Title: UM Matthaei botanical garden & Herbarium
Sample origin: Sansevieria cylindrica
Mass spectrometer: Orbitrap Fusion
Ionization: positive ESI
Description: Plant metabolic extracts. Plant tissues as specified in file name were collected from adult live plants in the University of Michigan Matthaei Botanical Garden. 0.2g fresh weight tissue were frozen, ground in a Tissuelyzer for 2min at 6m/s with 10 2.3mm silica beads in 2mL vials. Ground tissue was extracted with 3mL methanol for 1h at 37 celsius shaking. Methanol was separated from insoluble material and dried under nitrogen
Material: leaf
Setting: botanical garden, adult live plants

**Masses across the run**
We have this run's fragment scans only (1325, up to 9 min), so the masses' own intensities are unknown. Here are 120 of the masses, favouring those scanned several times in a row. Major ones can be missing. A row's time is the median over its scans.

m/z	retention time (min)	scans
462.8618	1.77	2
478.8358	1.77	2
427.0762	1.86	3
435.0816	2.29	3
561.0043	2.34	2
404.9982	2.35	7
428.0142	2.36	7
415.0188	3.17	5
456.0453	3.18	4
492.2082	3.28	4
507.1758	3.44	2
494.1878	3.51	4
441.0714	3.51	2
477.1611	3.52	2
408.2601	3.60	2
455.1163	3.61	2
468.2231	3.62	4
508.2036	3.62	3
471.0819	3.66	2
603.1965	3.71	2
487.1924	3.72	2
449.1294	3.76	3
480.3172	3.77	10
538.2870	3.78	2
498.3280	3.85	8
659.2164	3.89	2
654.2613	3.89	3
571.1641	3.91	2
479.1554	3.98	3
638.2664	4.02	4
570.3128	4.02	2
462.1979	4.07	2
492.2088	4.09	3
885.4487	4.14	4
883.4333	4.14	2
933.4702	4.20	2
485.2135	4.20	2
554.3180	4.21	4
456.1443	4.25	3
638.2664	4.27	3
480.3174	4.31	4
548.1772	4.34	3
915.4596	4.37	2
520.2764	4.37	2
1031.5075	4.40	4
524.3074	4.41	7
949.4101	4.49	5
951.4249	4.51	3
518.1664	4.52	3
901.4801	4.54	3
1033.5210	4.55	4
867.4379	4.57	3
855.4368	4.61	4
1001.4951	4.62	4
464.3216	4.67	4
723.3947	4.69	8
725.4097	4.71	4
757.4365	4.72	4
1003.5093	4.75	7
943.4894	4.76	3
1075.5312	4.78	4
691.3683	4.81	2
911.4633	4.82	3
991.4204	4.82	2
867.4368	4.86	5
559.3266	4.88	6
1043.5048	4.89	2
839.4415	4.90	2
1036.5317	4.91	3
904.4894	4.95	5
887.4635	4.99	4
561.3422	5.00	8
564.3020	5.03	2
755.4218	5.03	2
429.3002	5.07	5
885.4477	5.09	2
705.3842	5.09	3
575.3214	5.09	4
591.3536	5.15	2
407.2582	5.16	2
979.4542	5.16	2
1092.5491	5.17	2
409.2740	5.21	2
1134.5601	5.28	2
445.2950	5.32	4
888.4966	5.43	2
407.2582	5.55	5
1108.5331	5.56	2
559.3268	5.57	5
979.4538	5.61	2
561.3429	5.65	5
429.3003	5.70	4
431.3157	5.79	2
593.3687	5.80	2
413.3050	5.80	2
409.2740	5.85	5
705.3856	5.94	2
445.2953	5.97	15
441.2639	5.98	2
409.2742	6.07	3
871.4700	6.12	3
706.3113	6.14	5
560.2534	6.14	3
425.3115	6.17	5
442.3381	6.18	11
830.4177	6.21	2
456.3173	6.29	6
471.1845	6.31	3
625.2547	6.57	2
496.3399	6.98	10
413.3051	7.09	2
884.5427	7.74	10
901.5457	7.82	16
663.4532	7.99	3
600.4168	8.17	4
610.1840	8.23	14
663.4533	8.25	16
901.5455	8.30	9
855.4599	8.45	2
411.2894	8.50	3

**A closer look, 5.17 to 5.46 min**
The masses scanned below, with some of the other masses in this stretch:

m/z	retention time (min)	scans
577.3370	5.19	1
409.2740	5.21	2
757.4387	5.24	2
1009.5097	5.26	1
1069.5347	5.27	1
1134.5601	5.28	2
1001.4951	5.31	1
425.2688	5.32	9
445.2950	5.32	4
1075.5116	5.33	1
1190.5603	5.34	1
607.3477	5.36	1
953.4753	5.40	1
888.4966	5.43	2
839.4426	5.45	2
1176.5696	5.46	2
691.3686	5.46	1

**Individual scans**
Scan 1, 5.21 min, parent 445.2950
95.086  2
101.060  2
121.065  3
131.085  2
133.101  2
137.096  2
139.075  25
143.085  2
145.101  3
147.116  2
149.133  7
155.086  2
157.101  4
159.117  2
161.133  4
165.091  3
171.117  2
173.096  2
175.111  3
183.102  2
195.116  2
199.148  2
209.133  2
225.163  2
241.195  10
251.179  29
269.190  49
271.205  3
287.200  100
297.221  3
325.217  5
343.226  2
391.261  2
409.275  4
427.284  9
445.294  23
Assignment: The ion is C27H41O5+.
Assigned peaks: 139.075: C8H11O2+ | 149.133: C11H17+ | 157.101: C12H13+ | 241.195: C18H25+ | 251.179: C19H23+ | 269.190: C19H25O+ | 287.200: C19H27O2+ | 325.217: C22H29O2+ | 409.275: C27H37O3+ | 427.284: C27H39O4+ | 445.294: C27H41O5+ (precursor)

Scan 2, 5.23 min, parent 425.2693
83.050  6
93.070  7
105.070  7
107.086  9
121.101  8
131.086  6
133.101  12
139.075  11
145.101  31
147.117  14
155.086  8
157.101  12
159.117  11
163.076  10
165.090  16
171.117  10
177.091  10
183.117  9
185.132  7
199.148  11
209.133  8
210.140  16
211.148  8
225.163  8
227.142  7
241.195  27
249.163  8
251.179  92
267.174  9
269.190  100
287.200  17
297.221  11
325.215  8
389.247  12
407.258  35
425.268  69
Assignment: The ion is C27H37O4+.
Assigned peaks: 83.050: C5H7O+ | 93.070: C7H9+ | 105.070: C8H9+ | 107.086: C8H11+ | 121.101: C9H13+ | 131.086: C10H11+ | 133.101: C10H13+ | 139.075: C8H11O2+ | 145.101: C11H13+ | 147.117: C11H15+ | 155.086: C12H11+ | 157.101: C12H13+ | 159.117: C12H15+ | 163.076: C10H11O2+ | 165.090: C10H13O2+ | 171.117: C13H15+ | 177.091: C11H13O2+ | 183.117: C14H15+ | 199.148: C15H19+ | 209.133: C16H17+ | 210.140: C16H18+• | 211.148: C16H19+ | 225.163: C17H21+ | 227.142: C16H19O+ | 241.195: C18H25+ | 251.179: C19H23+ | 267.174: C19H23O+ | 269.190: C19H25O+ | 287.200: C19H27O2+ | 297.221: C21H29O+ | 389.247: C27H33O2+ | 407.258: C27H35O3+ | 425.268: C27H37O4+ (precursor)

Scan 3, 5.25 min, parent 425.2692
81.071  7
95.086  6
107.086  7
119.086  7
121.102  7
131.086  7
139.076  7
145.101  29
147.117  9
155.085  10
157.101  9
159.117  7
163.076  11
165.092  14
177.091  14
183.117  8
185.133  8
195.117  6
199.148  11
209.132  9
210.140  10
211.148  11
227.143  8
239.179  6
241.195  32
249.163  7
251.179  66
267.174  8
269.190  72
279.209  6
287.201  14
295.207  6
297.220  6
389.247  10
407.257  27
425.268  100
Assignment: The ion is C27H37O4+.
Assigned peaks: 81.071: C6H9+ | 95.086: C7H11+ | 107.086: C8H11+ | 119.086: C9H11+ | 121.102: C9H13+ | 131.086: C10H11+ | 139.076: C8H11O2+ | 145.101: C11H13+ | 147.117: C11H15+ | 155.085: C12H11+ | 157.101: C12H13+ | 159.117: C12H15+ | 163.076: C10H11O2+ | 165.092: C10H13O2+ | 177.091: C11H13O2+ | 183.117: C14H15+ | 185.133: C14H17+ | 195.117: C15H15+ | 199.148: C15H19+ | 209.132: C16H17+ | 210.140: C16H18+• | 211.148: C16H19+ | 227.143: C16H19O+ | 239.179: C18H23+ | 241.195: C18H25+ | 249.163: C19H21+ | 251.179: C19H23+ | 267.174: C19H23O+ | 269.190: C19H25O+ | 287.201: C19H27O2+ | 295.207: C21H27O+ | 297.220: C21H29O+ | 389.247: C27H33O2+ | 407.257: C27H35O3+ | 425.268: C27H37O4+ (precursor)

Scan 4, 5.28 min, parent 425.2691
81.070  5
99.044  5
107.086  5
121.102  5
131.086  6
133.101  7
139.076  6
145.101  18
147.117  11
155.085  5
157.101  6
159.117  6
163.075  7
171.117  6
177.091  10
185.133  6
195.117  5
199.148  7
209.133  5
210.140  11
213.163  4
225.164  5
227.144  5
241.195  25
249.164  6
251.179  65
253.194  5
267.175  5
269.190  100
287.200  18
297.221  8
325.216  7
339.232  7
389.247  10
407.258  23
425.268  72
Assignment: The ion is C27H37O4+.
Assigned peaks: 81.070: C6H9+ | 99.044: C5H7O2+ | 107.086: C8H11+ | 121.102: C9H13+ | 131.086: C10H11+ | 133.101: C10H13+ | 139.076: C8H11O2+ | 145.101: C11H13+ | 147.117: C11H15+ | 155.085: C12H11+ | 157.101: C12H13+ | 159.117: C12H15+ | 163.075: C10H11O2+ | 171.117: C13H15+ | 177.091: C11H13O2+ | 185.133: C14H17+ | 195.117: C15H15+ | 199.148: C15H19+ | 209.133: C16H17+ | 210.140: C16H18+• | 213.163: C16H21+ | 225.164: C17H21+ | 227.144: C16H19O+ | 241.195: C18H25+ | 249.164: C19H21+ | 251.179: C19H23+ | 267.175: C19H23O+ | 269.190: C19H25O+ | 287.200: C19H27O2+ | 297.221: C21H29O+ | 325.216: C22H29O2+ | 339.232: C23H31O2+ | 389.247: C27H33O2+ | 407.258: C27H35O3+ | 425.268: C27H37O4+ (precursor)

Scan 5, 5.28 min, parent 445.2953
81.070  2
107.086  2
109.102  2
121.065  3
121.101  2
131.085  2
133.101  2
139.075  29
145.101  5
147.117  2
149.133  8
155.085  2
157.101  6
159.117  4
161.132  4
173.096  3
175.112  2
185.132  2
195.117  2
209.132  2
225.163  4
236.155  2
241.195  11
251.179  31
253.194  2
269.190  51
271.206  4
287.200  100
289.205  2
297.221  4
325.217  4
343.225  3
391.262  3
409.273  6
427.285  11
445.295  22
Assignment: The ion is C27H41O5+. Likely class: Steroids and steroid derivatives.
Assigned peaks: 139.075: C8H11O2+ | 145.101: C11H13+ | 149.133: C11H17+ | 157.101: C12H13+ | 161.132: C12H17+ | 241.195: C18H25+ | 251.179: C19H23+ | 269.190: C19H25O+ | 271.206: C19H27O+ | 287.200: C19H27O2+ | 325.217: C22H29O2+ | 409.273: C27H37O3+ | 427.285: C27H39O4+ | 445.295: C27H41O5+ (precursor)

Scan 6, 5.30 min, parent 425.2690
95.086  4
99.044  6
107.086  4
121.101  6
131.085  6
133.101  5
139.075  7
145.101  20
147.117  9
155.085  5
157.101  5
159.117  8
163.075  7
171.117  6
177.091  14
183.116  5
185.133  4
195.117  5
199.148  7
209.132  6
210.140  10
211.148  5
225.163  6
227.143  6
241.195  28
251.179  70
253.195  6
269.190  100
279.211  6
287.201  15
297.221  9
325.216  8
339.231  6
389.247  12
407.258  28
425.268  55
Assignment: The ion is C27H37O4+.
Assigned peaks: 95.086: C7H11+ | 99.044: C5H7O2+ | 107.086: C8H11+ | 121.101: C9H13+ | 131.085: C10H11+ | 133.101: C10H13+ | 139.075: C8H11O2+ | 145.101: C11H13+ | 147.117: C11H15+ | 155.085: C12H11+ | 157.101: C12H13+ | 159.117: C12H15+ | 163.075: C10H11O2+ | 171.117: C13H15+ | 177.091: C11H13O2+ | 183.116: C14H15+ | 185.133: C14H17+ | 195.117: C15H15+ | 199.148: C15H19+ | 209.132: C16H17+ | 210.140: C16H18+• | 211.148: C16H19+ | 225.163: C17H21+ | 227.143: C16H19O+ | 241.195: C18H25+ | 251.179: C19H23+ | 253.195: C19H25+ | 269.190: C19H25O+ | 279.211: C21H27+ | 287.201: C19H27O2+ | 297.221: C21H29O+ | 325.216: C22H29O2+ | 339.231: C23H31O2+ | 389.247: C27H33O2+ | 407.258: C27H35O3+ | 425.268: C27H37O4+ (precursor)

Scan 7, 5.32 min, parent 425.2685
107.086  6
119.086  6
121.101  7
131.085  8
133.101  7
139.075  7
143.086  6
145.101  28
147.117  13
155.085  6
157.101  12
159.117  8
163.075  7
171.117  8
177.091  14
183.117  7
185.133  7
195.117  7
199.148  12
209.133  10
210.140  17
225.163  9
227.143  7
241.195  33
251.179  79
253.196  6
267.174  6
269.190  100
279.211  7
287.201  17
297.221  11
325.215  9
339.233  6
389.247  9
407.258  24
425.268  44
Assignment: The ion is C27H37O4+.
Assigned peaks: 107.086: C8H11+ | 119.086: C9H11+ | 121.101: C9H13+ | 131.085: C10H11+ | 133.101: C10H13+ | 139.075: C8H11O2+ | 143.086: C11H11+ | 145.101: C11H13+ | 147.117: C11H15+ | 155.085: C12H11+ | 157.101: C12H13+ | 159.117: C12H15+ | 163.075: C10H11O2+ | 171.117: C13H15+ | 177.091: C11H13O2+ | 183.117: C14H15+ | 185.133: C14H17+ | 195.117: C15H15+ | 199.148: C15H19+ | 209.133: C16H17+ | 210.140: C16H18+• | 225.163: C17H21+ | 227.143: C16H19O+ | 241.195: C18H25+ | 251.179: C19H23+ | 253.196: C19H25+ | 267.174: C19H23O+ | 269.190: C19H25O+ | 279.211: C21H27+ | 287.201: C19H27O2+ | 297.221: C21H29O+ | 325.215: C22H29O2+ | 339.233: C23H31O2+ | 389.247: C27H33O2+ | 407.258: C27H35O3+ | 425.268: C27H37O4+ (precursor)

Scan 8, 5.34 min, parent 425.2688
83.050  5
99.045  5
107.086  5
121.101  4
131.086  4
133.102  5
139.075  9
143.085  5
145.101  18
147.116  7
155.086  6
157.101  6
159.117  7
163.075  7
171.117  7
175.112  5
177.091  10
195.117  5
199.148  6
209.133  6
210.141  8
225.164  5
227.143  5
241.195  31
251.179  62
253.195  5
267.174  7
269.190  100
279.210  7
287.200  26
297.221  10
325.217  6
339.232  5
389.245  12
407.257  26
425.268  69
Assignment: The ion is C27H37O4+.
Assigned peaks: 83.050: C5H7O+ | 99.045: C5H7O2+ | 107.086: C8H11+ | 121.101: C9H13+ | 131.086: C10H11+ | 133.102: C10H13+ | 139.075: C8H11O2+ | 143.085: C11H11+ | 145.101: C11H13+ | 147.116: C11H15+ | 155.086: C12H11+ | 157.101: C12H13+ | 159.117: C12H15+ | 163.075: C10H11O2+ | 171.117: C13H15+ | 175.112: C12H15O+ | 177.091: C11H13O2+ | 195.117: C15H15+ | 199.148: C15H19+ | 209.133: C16H17+ | 225.164: C17H21+ | 227.143: C16H19O+ | 241.195: C18H25+ | 251.179: C19H23+ | 253.195: C19H25+ | 267.174: C19H23O+ | 269.190: C19H25O+ | 279.210: C21H27+ | 287.200: C19H27O2+ | 297.221: C21H29O+ | 325.217: C22H29O2+ | 339.232: C23H31O2+ | 407.257: C27H35O3+ | 425.268: C27H37O4+ (precursor)

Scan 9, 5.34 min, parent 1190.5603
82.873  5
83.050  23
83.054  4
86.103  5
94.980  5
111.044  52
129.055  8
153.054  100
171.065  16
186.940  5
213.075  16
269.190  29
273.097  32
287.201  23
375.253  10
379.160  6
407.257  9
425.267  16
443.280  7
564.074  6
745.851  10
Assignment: The ion is C54H89NNaO26+. Another ion of the same compound would help confirm this.
Assigned peaks: 83.050: C5H7O+ | 111.044: C6H7O2+ | 129.055: C6H9O3+ | 153.054: C8H9O3+ | 171.065: C8H11O4+ | 213.075: C10H13O5+ | 269.190: C19H25O+ | 273.097: C12H17O7+ | 287.201: C19H27O2+ | 379.160: C16H27O10+ | 443.280: C27H39O5+

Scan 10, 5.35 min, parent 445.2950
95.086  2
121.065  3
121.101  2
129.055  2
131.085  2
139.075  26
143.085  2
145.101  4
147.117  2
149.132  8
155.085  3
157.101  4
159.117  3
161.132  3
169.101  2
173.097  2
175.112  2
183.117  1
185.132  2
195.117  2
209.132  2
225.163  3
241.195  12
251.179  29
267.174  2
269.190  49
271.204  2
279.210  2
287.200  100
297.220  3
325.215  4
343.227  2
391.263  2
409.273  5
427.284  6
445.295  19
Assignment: The ion is C27H41O5+.
Assigned peaks: 139.075: C8H11O2+ | 145.101: C11H13+ | 149.132: C11H17+ | 241.195: C18H25+ | 251.179: C19H23+ | 269.190: C19H25O+ | 287.200: C19H27O2+ | 409.273: C27H37O3+ | 427.284: C27H39O4+ | 445.295: C27H41O5+ (precursor)

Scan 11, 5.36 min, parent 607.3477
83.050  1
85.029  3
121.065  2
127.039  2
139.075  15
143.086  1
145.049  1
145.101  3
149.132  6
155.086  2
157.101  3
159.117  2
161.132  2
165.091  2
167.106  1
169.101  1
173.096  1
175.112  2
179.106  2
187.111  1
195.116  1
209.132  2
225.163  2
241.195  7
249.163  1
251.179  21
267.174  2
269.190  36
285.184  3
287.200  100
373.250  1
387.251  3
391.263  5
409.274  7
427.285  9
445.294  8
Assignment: Ion C33H51O10+, likely [M+H]+ of C33H50O10; structure open. Likely class: Steroids and steroid derivatives.
Assigned peaks: 139.075: C8H11O2+ | 149.132: C11H17+ | 241.195: C18H25+ | 251.179: C19H23+ | 269.190: C19H25O+ | 287.200: C19H27O2+ | 409.274: C27H37O3+ | 427.285: C27H39O4+ | 445.294: C27H41O5+

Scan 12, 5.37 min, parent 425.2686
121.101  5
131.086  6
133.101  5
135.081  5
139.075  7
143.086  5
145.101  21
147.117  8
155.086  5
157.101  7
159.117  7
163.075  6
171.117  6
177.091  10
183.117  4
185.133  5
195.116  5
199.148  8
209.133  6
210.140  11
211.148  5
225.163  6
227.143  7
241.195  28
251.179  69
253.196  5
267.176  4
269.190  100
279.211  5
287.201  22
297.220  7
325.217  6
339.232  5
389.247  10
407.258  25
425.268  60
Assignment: The ion is C27H37O4+.
Assigned peaks: 121.101: C9H13+ | 131.086: C10H11+ | 133.101: C10H13+ | 135.081: C9H11O+ | 139.075: C8H11O2+ | 143.086: C11H11+ | 145.101: C11H13+ | 147.117: C11H15+ | 155.086: C12H11+ | 157.101: C12H13+ | 159.117: C12H15+ | 163.075: C10H11O2+ | 171.117: C13H15+ | 177.091: C11H13O2+ | 183.117: C14H15+ | 185.133: C14H17+ | 195.116: C15H15+ | 199.148: C15H19+ | 209.133: C16H17+ | 210.140: C16H18+• | 211.148: C16H19+ | 225.163: C17H21+ | 227.143: C16H19O+ | 241.195: C18H25+ | 251.179: C19H23+ | 253.196: C19H25+ | 269.190: C19H25O+ | 279.211: C21H27+ | 287.201: C19H27O2+ | 297.220: C21H29O+ | 325.217: C22H29O2+ | 339.232: C23H31O2+ | 389.247: C27H33O2+ | 407.258: C27H35O3+ | 425.268: C27H37O4+ (precursor)

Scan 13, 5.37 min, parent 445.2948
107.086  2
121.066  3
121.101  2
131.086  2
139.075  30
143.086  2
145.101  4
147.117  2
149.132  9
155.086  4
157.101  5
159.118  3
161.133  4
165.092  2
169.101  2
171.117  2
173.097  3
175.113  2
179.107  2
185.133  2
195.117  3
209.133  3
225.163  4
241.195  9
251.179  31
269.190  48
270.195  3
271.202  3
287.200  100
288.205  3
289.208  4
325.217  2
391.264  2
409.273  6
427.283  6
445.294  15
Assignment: The ion is C27H41O5+.
Assigned peaks: 139.075: C8H11O2+ | 145.101: C11H13+ | 149.132: C11H17+ | 157.101: C12H13+ | 225.163: C17H21+ | 241.195: C18H25+ | 251.179: C19H23+ | 269.190: C19H25O+ | 287.200: C19H27O2+ | 409.273: C27H37O3+ | 427.283: C27H39O4+ | 445.294: C27H41O5+ (precursor)

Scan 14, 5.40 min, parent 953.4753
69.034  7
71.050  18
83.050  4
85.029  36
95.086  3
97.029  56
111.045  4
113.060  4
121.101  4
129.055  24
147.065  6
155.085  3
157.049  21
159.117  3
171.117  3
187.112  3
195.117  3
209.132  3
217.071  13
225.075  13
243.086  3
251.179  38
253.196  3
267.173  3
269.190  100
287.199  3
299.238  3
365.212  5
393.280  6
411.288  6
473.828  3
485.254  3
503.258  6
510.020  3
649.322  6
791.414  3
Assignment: Best ion formula, uncertain: C48H73O19+. Another ion of the same compound would help confirm this.
Assigned peaks: 69.034: C4H5O+ | 71.050: C4H7O+ | 85.029: C4H5O2+ | 97.029: C5H5O2+ | 121.101: C9H13+ | 129.055: C6H9O3+ | 147.065: C6H11O4+ | 157.049: C7H9O4+ | 217.071: C9H13O6+ | 225.075: C11H13O5+ | 251.179: C19H23+ | 269.190: C19H25O+ | 365.212: C24H29O3+ | 393.280: C27H37O2+ | 411.288: C27H39O3+ | 503.258: C35H35O3+ | 649.322: C34H49O12+

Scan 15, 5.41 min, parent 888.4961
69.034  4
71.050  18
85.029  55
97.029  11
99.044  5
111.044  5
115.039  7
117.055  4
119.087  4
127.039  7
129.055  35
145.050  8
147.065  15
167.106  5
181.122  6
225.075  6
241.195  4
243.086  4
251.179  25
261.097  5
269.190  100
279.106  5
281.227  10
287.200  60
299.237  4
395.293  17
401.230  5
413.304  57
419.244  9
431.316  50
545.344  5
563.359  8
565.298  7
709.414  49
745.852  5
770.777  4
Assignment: Ion C44H74NO17+, likely [M+NH4]+ of C44H70O17; structure open.
Assigned peaks: 71.050: C4H7O+ | 85.029: C4H5O2+ | 97.029: C5H5O2+ | 99.044: C5H7O2+ | 111.044: C6H7O2+ | 115.039: C5H7O3+ | 127.039: C6H7O3+ | 129.055: C6H9O3+ | 145.050: C6H9O4+ | 147.065: C6H11O4+ | 167.106: C10H15O2+ | 181.122: C11H17O2+ | 241.195: C18H25+ | 243.086: C11H15O6+ | 251.179: C19H23+ | 261.097: C11H17O7+ | 269.190: C19H25O+ | 281.227: C21H29+ | 287.200: C19H27O2+ | 299.237: C21H31O+ | 395.293: C27H39O2+ | 413.304: C27H41O3+ | 419.244: C24H35O6+ | 431.316: C27H43O4+ | 563.359: C32H51O8+ | 709.414: C38H61O12+

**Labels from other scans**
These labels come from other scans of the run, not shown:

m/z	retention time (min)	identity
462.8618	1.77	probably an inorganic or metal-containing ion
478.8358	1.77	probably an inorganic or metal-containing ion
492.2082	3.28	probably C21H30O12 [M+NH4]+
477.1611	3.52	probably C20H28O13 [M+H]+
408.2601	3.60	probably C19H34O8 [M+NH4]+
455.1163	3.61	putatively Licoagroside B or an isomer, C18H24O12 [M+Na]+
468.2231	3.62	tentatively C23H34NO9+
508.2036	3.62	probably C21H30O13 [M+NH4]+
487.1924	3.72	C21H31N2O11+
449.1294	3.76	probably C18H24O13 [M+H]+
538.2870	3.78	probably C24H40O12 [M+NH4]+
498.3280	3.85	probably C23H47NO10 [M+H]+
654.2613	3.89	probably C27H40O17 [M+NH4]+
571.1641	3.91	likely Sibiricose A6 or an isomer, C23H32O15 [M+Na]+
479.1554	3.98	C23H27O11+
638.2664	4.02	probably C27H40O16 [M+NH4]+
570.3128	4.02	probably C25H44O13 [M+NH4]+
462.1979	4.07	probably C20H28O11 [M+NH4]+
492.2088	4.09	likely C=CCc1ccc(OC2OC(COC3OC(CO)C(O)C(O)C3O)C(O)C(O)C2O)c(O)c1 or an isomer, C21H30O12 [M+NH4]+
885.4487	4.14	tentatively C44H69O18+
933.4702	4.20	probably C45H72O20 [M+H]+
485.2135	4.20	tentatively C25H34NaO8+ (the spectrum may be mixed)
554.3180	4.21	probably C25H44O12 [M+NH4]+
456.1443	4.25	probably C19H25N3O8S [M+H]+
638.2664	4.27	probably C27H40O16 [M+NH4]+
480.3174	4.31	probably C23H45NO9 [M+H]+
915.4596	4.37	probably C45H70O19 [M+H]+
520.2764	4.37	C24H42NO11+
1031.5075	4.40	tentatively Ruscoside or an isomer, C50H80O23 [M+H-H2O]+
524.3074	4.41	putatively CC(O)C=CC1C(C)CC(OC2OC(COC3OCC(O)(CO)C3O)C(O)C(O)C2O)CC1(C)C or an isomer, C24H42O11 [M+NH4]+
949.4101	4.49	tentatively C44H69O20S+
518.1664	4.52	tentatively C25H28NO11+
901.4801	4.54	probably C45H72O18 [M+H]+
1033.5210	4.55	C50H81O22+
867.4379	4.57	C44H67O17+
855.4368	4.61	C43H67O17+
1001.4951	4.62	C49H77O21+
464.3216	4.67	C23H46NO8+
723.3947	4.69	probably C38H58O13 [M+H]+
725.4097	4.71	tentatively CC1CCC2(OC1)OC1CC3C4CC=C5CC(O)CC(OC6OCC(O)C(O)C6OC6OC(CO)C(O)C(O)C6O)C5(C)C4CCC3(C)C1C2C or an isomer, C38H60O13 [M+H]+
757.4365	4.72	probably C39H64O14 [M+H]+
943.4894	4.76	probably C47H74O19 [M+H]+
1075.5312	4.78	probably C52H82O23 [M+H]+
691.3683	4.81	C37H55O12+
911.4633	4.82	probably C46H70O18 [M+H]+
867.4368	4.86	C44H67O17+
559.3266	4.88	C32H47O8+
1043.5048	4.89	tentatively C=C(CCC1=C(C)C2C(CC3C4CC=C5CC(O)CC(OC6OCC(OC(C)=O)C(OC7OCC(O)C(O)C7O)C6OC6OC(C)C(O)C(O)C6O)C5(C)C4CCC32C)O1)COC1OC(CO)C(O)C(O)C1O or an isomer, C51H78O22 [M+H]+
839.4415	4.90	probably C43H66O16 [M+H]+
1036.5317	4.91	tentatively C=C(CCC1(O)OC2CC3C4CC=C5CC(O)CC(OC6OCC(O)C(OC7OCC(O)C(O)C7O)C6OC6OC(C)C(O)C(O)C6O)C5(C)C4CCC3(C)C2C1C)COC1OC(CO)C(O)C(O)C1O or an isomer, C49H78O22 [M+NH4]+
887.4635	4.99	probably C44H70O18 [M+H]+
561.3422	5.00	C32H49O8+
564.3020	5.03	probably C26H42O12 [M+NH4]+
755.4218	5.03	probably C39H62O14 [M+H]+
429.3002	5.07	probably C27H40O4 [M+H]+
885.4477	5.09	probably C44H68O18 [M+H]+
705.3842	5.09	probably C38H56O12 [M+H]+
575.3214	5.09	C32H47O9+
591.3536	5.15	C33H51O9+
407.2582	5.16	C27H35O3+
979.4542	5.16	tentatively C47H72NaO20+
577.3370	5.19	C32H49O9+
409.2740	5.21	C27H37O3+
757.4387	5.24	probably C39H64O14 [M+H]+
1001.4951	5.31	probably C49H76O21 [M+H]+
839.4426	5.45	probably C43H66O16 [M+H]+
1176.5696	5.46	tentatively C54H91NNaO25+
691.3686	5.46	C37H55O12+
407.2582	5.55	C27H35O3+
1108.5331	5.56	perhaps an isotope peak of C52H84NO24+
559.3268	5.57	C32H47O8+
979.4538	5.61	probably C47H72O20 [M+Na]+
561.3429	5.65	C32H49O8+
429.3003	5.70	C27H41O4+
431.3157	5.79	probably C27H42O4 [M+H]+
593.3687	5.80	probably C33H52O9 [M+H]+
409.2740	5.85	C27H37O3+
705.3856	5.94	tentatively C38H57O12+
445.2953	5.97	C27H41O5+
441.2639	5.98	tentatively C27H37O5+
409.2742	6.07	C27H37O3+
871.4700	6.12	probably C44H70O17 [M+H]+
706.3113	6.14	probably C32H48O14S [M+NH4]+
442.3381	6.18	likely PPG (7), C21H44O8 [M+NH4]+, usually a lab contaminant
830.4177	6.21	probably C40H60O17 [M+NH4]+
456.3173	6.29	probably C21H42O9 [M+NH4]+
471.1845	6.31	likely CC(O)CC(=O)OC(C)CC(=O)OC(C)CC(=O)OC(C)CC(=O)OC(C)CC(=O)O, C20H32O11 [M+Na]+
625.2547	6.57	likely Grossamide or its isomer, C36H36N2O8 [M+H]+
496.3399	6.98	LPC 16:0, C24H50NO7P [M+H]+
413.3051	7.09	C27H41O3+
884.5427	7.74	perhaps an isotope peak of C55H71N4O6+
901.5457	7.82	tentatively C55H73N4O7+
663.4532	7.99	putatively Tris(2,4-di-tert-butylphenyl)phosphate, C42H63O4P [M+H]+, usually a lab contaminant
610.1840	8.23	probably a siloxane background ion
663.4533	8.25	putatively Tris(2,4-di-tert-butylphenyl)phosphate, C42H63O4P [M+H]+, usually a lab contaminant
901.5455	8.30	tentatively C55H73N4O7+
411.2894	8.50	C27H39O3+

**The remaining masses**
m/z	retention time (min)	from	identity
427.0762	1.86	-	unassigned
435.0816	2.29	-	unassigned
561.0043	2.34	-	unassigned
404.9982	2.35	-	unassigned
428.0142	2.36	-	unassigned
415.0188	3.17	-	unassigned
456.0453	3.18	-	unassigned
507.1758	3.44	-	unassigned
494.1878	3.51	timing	probably [M+NH4]+ of the molecule that gives 477.1611 (C20H28O13)
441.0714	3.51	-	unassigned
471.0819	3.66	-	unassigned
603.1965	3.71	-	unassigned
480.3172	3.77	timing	probably [M+H-H2O]+ of the molecule that gives 498.3280 (C23H47NO10)
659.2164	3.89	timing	probably [M+Na]+ of the molecule that gives 654.2613 (C27H40O17)
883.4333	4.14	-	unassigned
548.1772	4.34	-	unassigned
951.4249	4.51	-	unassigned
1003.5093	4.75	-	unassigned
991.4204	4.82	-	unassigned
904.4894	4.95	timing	probably [M+NH4]+ of the molecule that gives 887.4635 (C44H70O18)
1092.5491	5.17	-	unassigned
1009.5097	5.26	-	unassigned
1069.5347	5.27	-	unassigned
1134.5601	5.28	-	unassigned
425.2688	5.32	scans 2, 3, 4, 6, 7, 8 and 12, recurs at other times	C27H37O4+ (perhaps background, or a peak's tail)
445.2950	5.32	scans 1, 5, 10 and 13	C27H41O5+
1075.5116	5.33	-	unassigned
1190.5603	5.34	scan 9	probably C54H89NNaO26+
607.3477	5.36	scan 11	probably C33H50O10 [M+H]+
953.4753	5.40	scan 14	tentatively C48H73O19+
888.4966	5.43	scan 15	probably C44H70O17 [M+NH4]+
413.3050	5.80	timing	probably [M+H-H2O]+ of the molecule that gives 431.3157 (C27H42O4)
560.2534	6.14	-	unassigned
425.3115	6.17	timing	probably [M+H]+ of the molecule that gives 442.3381 (likely PPG (7)), usually a lab contaminant
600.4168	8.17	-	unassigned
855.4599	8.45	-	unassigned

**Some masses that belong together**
- At 3.52 min, 2 masses probably come from one molecule, C20H28O13: 477.1611 [M+H]+ and 494.1878 [M+NH4]+.
- At 3.85 min, 2 masses probably come from one molecule, C23H47NO10: 498.3280 [M+H]+ and 480.3172 [M+H-H2O]+.
- At 3.89 min, 2 masses probably come from one molecule, C27H40O17: 654.2613 [M+NH4]+ and 659.2164 [M+Na]+.
- At 4.99 min, 2 masses probably come from one molecule, C44H70O18: 887.4635 [M+H]+ and 904.4894 [M+NH4]+.
- At 5.79 min, 2 masses probably come from one molecule, C27H42O4: 431.3157 [M+H]+ and 413.3050 [M+H-H2O]+.
- At 6.18 min, 2 masses probably come from one molecule, likely PPG (7) (C21H44O8), usually a lab contaminant: 442.3381 [M+NH4]+ and 425.3115 [M+H]+.